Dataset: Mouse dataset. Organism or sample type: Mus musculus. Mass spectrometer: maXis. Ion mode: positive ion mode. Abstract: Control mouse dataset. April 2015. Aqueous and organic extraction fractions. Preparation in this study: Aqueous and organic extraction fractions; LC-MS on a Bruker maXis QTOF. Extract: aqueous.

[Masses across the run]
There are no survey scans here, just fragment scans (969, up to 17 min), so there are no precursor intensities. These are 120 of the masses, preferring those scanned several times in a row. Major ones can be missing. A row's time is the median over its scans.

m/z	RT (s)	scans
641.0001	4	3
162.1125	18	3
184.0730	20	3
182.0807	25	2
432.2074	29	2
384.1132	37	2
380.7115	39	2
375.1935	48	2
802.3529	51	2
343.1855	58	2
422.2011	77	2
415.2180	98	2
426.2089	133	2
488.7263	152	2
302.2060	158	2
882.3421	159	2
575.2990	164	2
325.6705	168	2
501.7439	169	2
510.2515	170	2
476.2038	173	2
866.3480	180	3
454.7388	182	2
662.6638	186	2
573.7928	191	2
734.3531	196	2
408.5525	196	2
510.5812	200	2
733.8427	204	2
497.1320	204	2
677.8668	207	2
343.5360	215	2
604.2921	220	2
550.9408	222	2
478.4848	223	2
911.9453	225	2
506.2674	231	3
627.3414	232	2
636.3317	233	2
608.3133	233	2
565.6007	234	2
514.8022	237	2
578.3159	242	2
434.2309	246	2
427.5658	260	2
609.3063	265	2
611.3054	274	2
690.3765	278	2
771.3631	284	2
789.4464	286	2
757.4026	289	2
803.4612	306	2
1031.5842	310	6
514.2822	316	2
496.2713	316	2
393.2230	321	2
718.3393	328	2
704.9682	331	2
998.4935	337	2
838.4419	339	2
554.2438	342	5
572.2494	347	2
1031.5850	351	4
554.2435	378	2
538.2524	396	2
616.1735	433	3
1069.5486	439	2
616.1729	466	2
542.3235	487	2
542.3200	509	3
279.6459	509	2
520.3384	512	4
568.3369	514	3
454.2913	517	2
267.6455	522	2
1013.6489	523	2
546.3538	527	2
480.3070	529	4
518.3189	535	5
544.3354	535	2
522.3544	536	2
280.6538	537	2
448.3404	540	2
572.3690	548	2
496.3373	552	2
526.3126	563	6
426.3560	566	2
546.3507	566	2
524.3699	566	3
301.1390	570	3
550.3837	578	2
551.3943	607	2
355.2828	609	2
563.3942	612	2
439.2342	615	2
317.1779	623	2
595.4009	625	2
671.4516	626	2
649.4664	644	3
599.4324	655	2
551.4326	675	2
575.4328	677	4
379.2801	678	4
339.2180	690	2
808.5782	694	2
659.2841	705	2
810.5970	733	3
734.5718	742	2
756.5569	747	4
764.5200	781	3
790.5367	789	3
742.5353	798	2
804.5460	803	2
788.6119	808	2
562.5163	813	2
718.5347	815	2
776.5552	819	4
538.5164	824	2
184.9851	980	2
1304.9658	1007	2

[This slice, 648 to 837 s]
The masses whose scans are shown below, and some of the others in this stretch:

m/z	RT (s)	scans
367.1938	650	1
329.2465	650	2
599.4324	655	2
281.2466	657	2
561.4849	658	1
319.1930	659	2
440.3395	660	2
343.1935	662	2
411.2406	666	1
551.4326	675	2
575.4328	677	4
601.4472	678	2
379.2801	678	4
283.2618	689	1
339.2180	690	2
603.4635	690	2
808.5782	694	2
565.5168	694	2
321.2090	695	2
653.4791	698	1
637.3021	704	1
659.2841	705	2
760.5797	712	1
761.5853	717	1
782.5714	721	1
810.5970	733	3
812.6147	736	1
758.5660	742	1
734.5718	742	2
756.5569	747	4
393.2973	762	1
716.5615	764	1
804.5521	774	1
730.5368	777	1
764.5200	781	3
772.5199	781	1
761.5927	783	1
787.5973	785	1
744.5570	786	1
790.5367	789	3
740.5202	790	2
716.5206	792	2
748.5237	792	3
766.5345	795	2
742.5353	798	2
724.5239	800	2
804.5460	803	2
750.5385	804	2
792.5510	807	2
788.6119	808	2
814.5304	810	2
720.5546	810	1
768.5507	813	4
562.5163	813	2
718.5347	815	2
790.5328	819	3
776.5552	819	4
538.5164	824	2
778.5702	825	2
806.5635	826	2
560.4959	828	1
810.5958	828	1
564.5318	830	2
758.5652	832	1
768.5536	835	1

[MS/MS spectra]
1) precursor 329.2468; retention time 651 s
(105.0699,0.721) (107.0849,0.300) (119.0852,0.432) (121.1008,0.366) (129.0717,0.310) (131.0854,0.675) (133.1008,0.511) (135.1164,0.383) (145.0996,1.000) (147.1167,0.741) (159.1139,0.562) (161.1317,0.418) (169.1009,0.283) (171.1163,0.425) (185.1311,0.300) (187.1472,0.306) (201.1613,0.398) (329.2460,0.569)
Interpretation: C22H32O2, [M+H]+: FA 22:6 or an isomer (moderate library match).
Annotated peaks: 105.0699 = C8H9+; 107.0849 = C8H11+; 119.0852 = C9H11+; 121.1008 = C9H13+; 131.0854 = C10H11+; 133.1008 = C10H13+; 135.1164 = C10H15+; 145.0996 = C11H13+; 147.1167 = C11H15+; 161.1317 = C12H17+; 169.1009 = C13H13+; 171.1163 = C13H15+; 185.1311 = C14H17+; 187.1472 = C14H19+; 201.1613 = C15H21+; 329.2460 = C22H33O2+ precursor

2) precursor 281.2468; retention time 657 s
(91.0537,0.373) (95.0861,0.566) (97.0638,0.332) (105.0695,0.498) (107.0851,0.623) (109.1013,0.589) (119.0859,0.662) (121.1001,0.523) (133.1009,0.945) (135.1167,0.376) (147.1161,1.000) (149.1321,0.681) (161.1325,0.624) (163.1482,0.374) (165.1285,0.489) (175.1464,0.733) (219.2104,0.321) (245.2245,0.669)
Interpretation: Ion formula C18H33O2+; adduct and structure open. Confidence 1.00.
Annotated peaks: 91.0537 = C7H7+; 95.0861 = C7H11+; 97.0638 = C6H9O+; 105.0695 = C8H9+; 107.0851 = C8H11+; 109.1013 = C8H13+; 119.0859 = C9H11+; 121.1001 = C9H13+; 133.1009 = C10H13+; 135.1167 = C10H15+; 147.1161 = C11H15+; 149.1321 = C11H17+; 163.1482 = C12H19+; 219.2104 = C16H27+ (C2H6O2 lost); 245.2245 = C18H29+ (2 H2O lost)

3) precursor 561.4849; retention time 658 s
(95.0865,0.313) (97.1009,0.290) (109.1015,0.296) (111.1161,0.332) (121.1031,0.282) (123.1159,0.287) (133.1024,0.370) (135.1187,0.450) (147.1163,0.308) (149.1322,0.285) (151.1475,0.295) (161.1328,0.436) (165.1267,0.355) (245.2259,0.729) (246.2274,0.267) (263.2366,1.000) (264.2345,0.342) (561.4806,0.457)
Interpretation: Ion formula C36H65O4+; adduct and structure open. Confidence 1.00.
Annotated peaks: 97.1009 = C7H13+; 109.1015 = C8H13+; 111.1161 = C8H15+; 123.1159 = C9H15+; 147.1163 = C11H15+; 149.1322 = C11H17+; 151.1475 = C11H19+; 161.1328 = C12H17+; 165.1267 = C11H17O+; 245.2259 = C18H29+; 263.2366 = C18H31O+; 561.4806 = C36H65O4+ precursor

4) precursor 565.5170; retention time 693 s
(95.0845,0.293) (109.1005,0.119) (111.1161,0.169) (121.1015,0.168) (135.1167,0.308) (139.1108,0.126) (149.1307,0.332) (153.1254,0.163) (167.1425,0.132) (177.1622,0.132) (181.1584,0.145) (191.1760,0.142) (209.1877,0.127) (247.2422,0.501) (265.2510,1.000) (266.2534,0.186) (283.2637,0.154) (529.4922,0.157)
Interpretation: Ion formula C36H69O4+; adduct and structure open. Confidence 1.00. Likely class: Fatty Acyls.
Annotated peaks: 95.0845 = C7H11+; 109.1005 = C8H13+; 111.1161 = C8H15+; 121.1015 = C9H13+; 135.1167 = C10H15+; 139.1108 = C9H15O+; 149.1307 = C11H17+; 153.1254 = C10H17O+; 167.1425 = C11H19O+; 177.1622 = C13H21+; 181.1584 = C12H21O+; 209.1877 = C14H25O+; 247.2422 = C18H31+; 265.2510 = C18H33O+; 283.2637 = C18H35O2+; 529.4922 = C36H65O2+ (2 H2O lost)

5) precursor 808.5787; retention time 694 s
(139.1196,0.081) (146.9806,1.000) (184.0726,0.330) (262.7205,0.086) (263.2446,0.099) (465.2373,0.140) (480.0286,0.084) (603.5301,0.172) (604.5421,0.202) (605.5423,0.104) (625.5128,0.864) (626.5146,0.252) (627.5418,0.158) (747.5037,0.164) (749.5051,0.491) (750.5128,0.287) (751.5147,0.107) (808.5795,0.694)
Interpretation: Ion formula probably C46H83NO8P+. Confidence 0.66. Likely class: Glycerophospholipids.
Annotated peaks: 184.0726 = C5H15NO4P+; 465.2373 = C25H38O6P+; 603.5301 = C39H71O4+; 749.5051 = C43H74O8P+ (C3H9N lost); 750.5128 = C43H75O8P+•; 808.5795 = C46H83NO8P+ precursor

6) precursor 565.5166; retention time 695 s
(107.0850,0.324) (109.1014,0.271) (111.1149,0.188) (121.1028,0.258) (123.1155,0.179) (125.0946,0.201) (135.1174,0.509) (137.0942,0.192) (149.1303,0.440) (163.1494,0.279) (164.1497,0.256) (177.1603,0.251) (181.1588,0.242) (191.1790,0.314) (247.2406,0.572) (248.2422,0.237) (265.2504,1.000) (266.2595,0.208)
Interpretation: Ion formula C36H69O4+; adduct and structure open. Confidence 1.00. Likely class: Fatty Acyls.
Annotated peaks: 107.0850 = C8H11+; 109.1014 = C8H13+; 123.1155 = C9H15+; 125.0946 = C8H13O+; 137.0942 = C9H13O+; 181.1588 = C12H21O+; 191.1790 = C14H23+; 247.2406 = C18H31+; 265.2504 = C18H33O+

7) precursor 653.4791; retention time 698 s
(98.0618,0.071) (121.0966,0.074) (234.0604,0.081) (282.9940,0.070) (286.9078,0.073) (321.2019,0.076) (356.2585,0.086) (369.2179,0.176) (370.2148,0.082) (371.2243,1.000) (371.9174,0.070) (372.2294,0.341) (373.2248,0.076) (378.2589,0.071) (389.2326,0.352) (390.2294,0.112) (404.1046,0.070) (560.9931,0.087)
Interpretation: Unknown.

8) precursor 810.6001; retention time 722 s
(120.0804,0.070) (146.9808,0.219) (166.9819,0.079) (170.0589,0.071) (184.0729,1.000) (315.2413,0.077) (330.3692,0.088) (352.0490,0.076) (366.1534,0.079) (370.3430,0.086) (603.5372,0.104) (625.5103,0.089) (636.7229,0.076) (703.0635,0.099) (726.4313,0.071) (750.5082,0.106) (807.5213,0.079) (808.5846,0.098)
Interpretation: Ion C46H85NO8P+, likely [M+H]+ of C46H84NO8P; structure open. Confidence 0.86. Likely class: Glycerophospholipids.
Annotated peaks: 170.0589 = C11H8NO+; 184.0729 = C5H15NO4P+; 370.3430 = C26H44N+; 625.5103 = C34H74O7P+

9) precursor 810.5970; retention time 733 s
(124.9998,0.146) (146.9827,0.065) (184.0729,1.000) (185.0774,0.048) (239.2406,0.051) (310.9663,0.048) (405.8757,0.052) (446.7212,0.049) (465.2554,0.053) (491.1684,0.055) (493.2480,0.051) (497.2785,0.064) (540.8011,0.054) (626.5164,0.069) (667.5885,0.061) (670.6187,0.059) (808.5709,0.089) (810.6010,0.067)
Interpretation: Ion C46H85NO8P+, likely [M+H]+ of C46H84NO8P; structure open. Confidence 0.87. Likely class: Glycerophospholipids.
Annotated peaks: 124.9998 = C2H6O4P+; 146.9827 = C4H4O4P+; 184.0729 = C5H15NO4P+; 465.2554 = C22H42O8P+; 810.6010 = C46H85NO8P+ precursor

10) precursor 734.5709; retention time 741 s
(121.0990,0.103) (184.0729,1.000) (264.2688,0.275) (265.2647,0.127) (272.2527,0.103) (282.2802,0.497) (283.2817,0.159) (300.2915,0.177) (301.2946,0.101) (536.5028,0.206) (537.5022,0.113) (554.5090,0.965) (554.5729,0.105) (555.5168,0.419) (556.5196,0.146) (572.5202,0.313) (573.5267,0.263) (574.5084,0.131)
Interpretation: Lipid: PC 32:0 (C40H80NO8P, [M+H]+).
Annotated peaks: 184.0729 = C5H15NO4P+; 264.2688 = C18H34N+; 536.5028 = C34H66NO3+; 537.5022 = C38H65O+; 554.5090 = C34H68NO4+; 572.5202 = C34H70NO5+

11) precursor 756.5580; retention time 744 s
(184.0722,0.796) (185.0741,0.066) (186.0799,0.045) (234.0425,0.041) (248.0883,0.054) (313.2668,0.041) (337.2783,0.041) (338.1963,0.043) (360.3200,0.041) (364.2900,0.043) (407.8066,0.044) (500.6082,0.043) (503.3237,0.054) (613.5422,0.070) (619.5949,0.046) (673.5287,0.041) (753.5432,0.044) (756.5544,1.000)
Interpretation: Comes out with scan 10, and together they fit one molecule, C40H80NO8P, as [M+H]+ there and [M+Na]+ here. Going by this scan only: A weak lead: PC 34:3, C42H78NO8P, [M+H]+. A better scan would help confirm this. Confidence 0.64.
Annotated peaks: 184.0722 = C5H15NO4P+; 248.0883 = C6H19NO7P+; 338.1963 = C18H28NO5+; 619.5949 = C41H79O3+; 756.5544 = C42H79NO8P+ precursor

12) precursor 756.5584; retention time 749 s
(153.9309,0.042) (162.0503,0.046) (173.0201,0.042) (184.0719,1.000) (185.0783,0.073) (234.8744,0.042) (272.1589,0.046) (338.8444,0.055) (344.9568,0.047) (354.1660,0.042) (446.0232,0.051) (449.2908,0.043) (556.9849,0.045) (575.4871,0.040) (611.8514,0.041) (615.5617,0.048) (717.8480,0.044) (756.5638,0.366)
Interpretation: Comes out with scan 10, and the two masses fit one molecule, C40H80NO8P, as [M+H]+ there and [M+Na]+ here. From this scan alone: A weak lead: PC 34:3, C42H78NO8P, [M+H]+. A better scan would help confirm this. Confidence 0.53.
Annotated peaks: 173.0201 = C3H10O6P+; 184.0719 = C5H15NO4P+; 272.1589 = C10H27NO5P+

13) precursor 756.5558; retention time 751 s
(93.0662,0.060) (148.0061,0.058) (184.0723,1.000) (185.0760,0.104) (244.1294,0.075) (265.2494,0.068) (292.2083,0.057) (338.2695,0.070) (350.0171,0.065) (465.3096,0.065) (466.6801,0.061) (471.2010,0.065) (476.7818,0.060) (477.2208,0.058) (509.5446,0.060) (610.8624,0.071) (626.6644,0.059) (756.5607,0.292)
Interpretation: Appears at about the same time as scan 10, and together they fit one molecule, C40H80NO8P, as [M+H]+ there and [M+Na]+ here. Without that clue: phosphatidylcholine; PC 34:3; C42H78NO8P; [M+H]+.
Annotated peaks: 184.0723 = C5H15NO4P+; 244.1294 = C8H23NO5P+; 265.2494 = C18H33O+; 292.2083 = C14H30NO5+; 338.2695 = C20H36NO3+; 465.3096 = C27H46O4P+

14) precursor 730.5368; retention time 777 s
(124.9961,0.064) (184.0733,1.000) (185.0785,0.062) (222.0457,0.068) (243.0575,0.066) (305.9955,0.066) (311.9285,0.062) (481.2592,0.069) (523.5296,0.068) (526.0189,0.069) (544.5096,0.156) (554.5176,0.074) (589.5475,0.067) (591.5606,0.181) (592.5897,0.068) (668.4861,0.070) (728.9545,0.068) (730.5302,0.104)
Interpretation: Lipid: PC 32:2 (C40H76NO8P, [M+H]+).

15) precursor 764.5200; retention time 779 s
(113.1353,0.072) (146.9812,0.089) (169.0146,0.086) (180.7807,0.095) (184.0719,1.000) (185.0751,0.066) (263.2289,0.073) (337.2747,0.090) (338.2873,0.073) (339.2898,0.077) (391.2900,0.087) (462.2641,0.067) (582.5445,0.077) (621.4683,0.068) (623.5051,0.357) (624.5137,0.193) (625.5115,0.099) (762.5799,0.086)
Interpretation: Ion formula probably C43H75NO8P+. Confidence 0.89. Likely class: Glycerophospholipids.
Annotated peaks: 184.0719 = C5H15NO4P+

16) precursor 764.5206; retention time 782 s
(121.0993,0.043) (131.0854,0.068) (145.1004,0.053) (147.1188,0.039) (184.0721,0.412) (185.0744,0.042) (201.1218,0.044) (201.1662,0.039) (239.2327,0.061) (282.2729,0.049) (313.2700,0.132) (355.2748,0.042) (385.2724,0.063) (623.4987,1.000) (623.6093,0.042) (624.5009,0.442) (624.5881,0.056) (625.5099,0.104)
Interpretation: Ion formula C43H75NO8P+; adduct and structure open. Confidence 0.99. Likely class: Glycerophospholipids.
Annotated peaks: 121.0993 = C9H13+; 131.0854 = C10H11+; 145.1004 = C11H13+; 184.0721 = C5H15NO4P+; 313.2700 = C19H37O3+; 385.2724 = C25H37O3+

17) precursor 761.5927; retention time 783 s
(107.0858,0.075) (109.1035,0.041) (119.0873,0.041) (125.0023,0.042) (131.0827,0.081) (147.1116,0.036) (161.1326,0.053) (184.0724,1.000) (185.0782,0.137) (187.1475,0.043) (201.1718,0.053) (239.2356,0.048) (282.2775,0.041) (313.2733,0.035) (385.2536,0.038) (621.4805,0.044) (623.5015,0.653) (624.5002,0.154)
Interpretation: Low-mass fragments fit 161.1326 C12H17+, 107.0858 C8H11+.

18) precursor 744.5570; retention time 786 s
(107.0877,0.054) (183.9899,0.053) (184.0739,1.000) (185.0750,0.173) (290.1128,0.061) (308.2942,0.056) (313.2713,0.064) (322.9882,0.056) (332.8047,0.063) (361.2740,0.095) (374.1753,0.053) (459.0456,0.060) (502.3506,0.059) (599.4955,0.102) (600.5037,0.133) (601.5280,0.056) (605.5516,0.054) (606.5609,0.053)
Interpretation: Ion formula probably C41H79NO8P+.
Annotated peaks: 290.1128 = C12H21NO5P+; 308.2942 = C20H38NO+; 313.2713 = C19H37O3+; 502.3506 = C23H53NO8P+; 600.5037 = C35H71NO4P+; 601.5280 = C36H74O4P+; 605.5516 = C39H73O4+

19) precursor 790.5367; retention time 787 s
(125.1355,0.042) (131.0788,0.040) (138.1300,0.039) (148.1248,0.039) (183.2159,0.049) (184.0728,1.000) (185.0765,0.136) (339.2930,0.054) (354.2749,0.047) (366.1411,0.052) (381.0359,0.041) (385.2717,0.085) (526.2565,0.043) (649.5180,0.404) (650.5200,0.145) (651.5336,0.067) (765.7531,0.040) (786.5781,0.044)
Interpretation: Ion formula C45H77NO8P+; adduct and structure open. Confidence 0.99.
Annotated peaks: 184.0728 = C5H15NO4P+; 526.2565 = C26H41NO8P+; 649.5180 = C43H69O4+; 651.5336 = C43H71O4+

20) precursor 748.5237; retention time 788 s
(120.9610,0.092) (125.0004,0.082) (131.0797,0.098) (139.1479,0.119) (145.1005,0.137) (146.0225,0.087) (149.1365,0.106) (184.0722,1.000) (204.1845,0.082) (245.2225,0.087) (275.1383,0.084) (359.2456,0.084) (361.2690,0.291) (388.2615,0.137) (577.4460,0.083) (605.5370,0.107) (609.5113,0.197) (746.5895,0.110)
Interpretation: Ion formula probably C43H75NO7P+. Confidence 0.76. Likely class: Glycerophospholipids.
Annotated peaks: 125.0004 = C2H6O4P+; 139.1479 = C10H19+; 145.1005 = C11H13+; 184.0722 = C5H15NO4P+; 275.1383 = C13H24O4P+; 361.2690 = C23H37O3+

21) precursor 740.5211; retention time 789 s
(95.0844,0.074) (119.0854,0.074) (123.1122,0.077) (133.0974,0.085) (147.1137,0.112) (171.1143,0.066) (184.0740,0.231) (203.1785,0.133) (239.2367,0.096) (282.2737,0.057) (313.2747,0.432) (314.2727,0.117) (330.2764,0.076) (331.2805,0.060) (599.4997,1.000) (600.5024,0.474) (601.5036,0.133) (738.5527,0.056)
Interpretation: Ion formula C41H75NO8P+; adduct and structure open. Confidence 1.00. Likely class: Glycerophospholipids.
Annotated peaks: 95.0844 = C7H11+; 119.0854 = C9H11+; 203.1785 = C15H23+; 239.2367 = C16H31O+; 313.2747 = C22H35N+•; 330.2764 = C22H36NO+; 331.2805 = C19H39O4+; 599.4997 = C39H67O4+

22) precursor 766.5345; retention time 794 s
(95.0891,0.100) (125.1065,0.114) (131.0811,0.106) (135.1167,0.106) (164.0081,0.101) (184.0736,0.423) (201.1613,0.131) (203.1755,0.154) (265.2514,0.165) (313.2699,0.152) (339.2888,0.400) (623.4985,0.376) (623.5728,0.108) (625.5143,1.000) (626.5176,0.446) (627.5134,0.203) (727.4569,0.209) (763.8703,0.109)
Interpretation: Ion formula C43H77NO8P+; adduct and structure open. Confidence 0.98. Likely class: Glycerophospholipids.
Annotated peaks: 135.1167 = C10H15+; 201.1613 = C15H21+; 265.2514 = C18H33O+; 313.2699 = C19H37O3+; 339.2888 = C21H39O3+

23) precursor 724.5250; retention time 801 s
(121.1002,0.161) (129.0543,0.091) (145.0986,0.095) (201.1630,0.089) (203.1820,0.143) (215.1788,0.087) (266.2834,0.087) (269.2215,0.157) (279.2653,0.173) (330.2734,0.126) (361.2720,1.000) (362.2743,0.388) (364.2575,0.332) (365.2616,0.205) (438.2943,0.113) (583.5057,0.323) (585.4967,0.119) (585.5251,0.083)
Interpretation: Ion C41H75NO7P+, likely [M+H]+ of C41H74NO7P; structure open. Confidence 0.91. Likely class: Glycerophospholipids.
Annotated peaks: 121.1002 = C9H13+; 129.0543 = C6H9O3+; 201.1630 = C15H21+; 215.1788 = C16H23+; 266.2834 = C18H36N+; 279.2653 = C19H35O+; 361.2720 = C23H37O3+; 364.2575 = C18H39NO4P+; 438.2943 = C21H45NO6P+; 583.5057 = C39H67O3+; 585.4967 = C35H70O4P+; 585.5251 = C39H69O3+

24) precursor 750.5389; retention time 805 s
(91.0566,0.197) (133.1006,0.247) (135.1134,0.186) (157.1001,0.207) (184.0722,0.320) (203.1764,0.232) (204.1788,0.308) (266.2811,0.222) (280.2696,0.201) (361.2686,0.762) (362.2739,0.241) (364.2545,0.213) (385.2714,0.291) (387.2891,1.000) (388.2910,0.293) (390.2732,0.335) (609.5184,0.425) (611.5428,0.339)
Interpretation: Ion formula C43H77NO7P+; adduct and structure open.

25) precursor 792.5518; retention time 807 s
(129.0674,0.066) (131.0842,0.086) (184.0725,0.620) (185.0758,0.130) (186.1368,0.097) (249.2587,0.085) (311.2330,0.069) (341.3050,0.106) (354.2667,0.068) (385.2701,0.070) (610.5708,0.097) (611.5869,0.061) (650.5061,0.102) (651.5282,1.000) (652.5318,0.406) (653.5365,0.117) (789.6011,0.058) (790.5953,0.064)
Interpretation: Ion formula C45H79NO8P+; adduct and structure open.

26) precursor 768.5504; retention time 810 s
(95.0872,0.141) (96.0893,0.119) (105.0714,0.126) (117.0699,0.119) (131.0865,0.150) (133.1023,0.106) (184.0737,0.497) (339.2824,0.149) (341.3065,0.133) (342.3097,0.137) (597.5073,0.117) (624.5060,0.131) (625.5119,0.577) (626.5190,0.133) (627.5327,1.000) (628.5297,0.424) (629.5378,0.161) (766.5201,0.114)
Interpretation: Ion formula probably C43H79NO8P+. Confidence 0.87. Likely class: Glycerophospholipids.
Annotated peaks: 117.0699 = C9H9+; 341.3065 = C24H39N+•; 624.5060 = C37H71NO4P+; 626.5190 = C37H73NO4P+; 627.5327 = C41H71O4+; 628.5297 = C40H70NO4+

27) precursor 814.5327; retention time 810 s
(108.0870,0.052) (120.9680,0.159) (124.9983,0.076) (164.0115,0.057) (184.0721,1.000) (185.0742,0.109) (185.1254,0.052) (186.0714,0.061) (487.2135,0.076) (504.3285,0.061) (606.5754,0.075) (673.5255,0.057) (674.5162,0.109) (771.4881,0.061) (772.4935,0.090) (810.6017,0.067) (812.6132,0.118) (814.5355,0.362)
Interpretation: Ion formula probably C47H77NO8P+. A better scan would help confirm this. Confidence 0.78.
Annotated peaks: 120.9680 = C2H2O4P+; 124.9983 = C2H6O4P+; 184.0721 = C5H15NO4P+; 673.5255 = C42H74O4P+; 771.4881 = C45H72O8P+ (C2H5N lost); 814.5355 = C47H77NO8P+ precursor

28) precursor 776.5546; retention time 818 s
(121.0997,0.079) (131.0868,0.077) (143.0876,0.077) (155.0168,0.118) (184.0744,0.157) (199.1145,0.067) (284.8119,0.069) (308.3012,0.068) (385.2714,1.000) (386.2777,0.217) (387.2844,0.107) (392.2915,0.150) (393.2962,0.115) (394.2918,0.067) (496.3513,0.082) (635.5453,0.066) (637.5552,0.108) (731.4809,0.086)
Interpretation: Ion C45H79NO7P+, likely [M+H]+ of C45H78NO7P; structure open. Confidence 0.97. Likely class: Glycerophospholipids.
Annotated peaks: 121.0997 = C9H13+; 387.2844 = C25H39O3+; 393.2962 = C24H41O4+; 394.2918 = C23H40NO4+; 496.3513 = C28H51NO4P+; 637.5552 = C43H73O3+

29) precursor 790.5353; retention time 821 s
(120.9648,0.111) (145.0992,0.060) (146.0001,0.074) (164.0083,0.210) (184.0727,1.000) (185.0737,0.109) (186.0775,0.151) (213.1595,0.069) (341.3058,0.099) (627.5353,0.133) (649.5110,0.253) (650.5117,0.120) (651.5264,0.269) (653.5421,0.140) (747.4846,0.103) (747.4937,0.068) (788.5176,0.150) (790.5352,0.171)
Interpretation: Ion formula probably C45H77NO8P+. Confidence 0.71. Likely class: Glycerophospholipids.
Annotated peaks: 145.0992 = C11H13+; 146.0001 = C4H5NO3P+; 184.0727 = C5H15NO4P+; 747.4846 = C42H70NO8P+•; 747.4937 = C43H72O8P+ (C2H5N lost); 790.5352 = C45H77NO8P+ precursor

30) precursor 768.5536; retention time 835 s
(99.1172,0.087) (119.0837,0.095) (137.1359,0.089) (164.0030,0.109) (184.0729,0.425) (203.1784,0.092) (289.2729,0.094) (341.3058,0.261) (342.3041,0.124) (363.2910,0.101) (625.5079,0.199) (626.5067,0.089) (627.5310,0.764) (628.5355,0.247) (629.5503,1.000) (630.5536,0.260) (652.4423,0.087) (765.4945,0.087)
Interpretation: Ion formula C43H79NO8P+; adduct and structure open. Confidence 0.98. Likely class: Glycerophospholipids.
Annotated peaks: 99.1172 = C7H15+; 119.0837 = C9H11+; 184.0729 = C5H15NO4P+; 203.1784 = C15H23+; 289.2729 = C17H37O3+; 363.2910 = C26H37N+•; 627.5310 = C41H71O4+; 629.5503 = C41H73O4+

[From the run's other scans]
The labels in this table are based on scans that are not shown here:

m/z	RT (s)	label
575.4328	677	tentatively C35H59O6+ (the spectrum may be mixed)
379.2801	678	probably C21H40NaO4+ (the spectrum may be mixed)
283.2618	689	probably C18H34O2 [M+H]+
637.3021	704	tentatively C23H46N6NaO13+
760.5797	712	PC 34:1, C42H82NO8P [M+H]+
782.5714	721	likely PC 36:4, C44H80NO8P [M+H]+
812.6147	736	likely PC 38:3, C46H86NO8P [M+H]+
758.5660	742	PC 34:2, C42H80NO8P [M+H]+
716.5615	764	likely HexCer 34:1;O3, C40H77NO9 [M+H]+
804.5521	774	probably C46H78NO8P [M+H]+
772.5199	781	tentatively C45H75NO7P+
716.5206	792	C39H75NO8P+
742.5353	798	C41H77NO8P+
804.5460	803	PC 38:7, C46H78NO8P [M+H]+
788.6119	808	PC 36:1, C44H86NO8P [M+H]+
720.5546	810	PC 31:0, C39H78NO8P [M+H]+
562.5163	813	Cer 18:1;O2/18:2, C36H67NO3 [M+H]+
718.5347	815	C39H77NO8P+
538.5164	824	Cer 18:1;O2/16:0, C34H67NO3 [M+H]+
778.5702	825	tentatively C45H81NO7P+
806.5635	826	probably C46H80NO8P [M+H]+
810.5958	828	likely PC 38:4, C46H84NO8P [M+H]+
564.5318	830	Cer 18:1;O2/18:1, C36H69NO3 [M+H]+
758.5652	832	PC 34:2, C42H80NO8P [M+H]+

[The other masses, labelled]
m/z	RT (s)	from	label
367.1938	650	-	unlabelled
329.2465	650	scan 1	tentatively FA 22:6 or an isomer, C22H32O2 [M+H]+
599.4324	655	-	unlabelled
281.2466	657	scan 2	C18H33O2+
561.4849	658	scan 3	C36H65O4+
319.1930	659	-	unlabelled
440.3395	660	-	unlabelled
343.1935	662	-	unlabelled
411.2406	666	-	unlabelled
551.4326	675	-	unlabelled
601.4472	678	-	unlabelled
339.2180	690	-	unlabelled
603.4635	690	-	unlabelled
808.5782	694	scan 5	tentatively C46H83NO8P+
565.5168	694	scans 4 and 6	C36H69O4+
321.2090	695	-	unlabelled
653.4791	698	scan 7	unlabelled
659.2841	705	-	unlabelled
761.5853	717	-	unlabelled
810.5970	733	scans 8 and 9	probably C46H84NO8P [M+H]+
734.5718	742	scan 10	PC 32:0, C40H80NO8P [M+H]+
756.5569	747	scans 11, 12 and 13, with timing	PC 34:3, C42H78NO8P [M+H]+, though it may just be [M+Na]+ of the molecule that gives 734.5718 (PC 32:0)
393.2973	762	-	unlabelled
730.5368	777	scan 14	PC 32:2, C40H76NO8P [M+H]+
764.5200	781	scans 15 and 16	tentatively C43H75NO8P+
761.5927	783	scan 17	unlabelled
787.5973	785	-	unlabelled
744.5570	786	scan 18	tentatively C41H79NO8P+
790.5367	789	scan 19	C45H77NO8P+
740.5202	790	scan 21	C41H75NO8P+
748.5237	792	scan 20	tentatively C43H75NO7P+
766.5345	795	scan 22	C43H77NO8P+
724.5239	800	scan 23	probably C41H74NO7P [M+H]+
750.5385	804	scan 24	probably C43H77NO7P+
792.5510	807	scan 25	probably C45H79NO8P+
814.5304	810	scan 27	tentatively C47H77NO8P+
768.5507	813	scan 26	tentatively C43H79NO8P+
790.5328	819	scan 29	tentatively C45H77NO8P+
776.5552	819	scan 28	probably C45H78NO7P [M+H]+
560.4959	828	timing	probably [M+Na]+ of the molecule that gives 538.5164 (Cer 18:1;O2/16:0)
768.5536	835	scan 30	C43H79NO8P+

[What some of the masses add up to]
- At 824 s, 2 masses probably come from one molecule, Cer 18:1;O2/16:0 (C34H67NO3): 538.5164 [M+H]+ and 560.4959 [M+Na]+.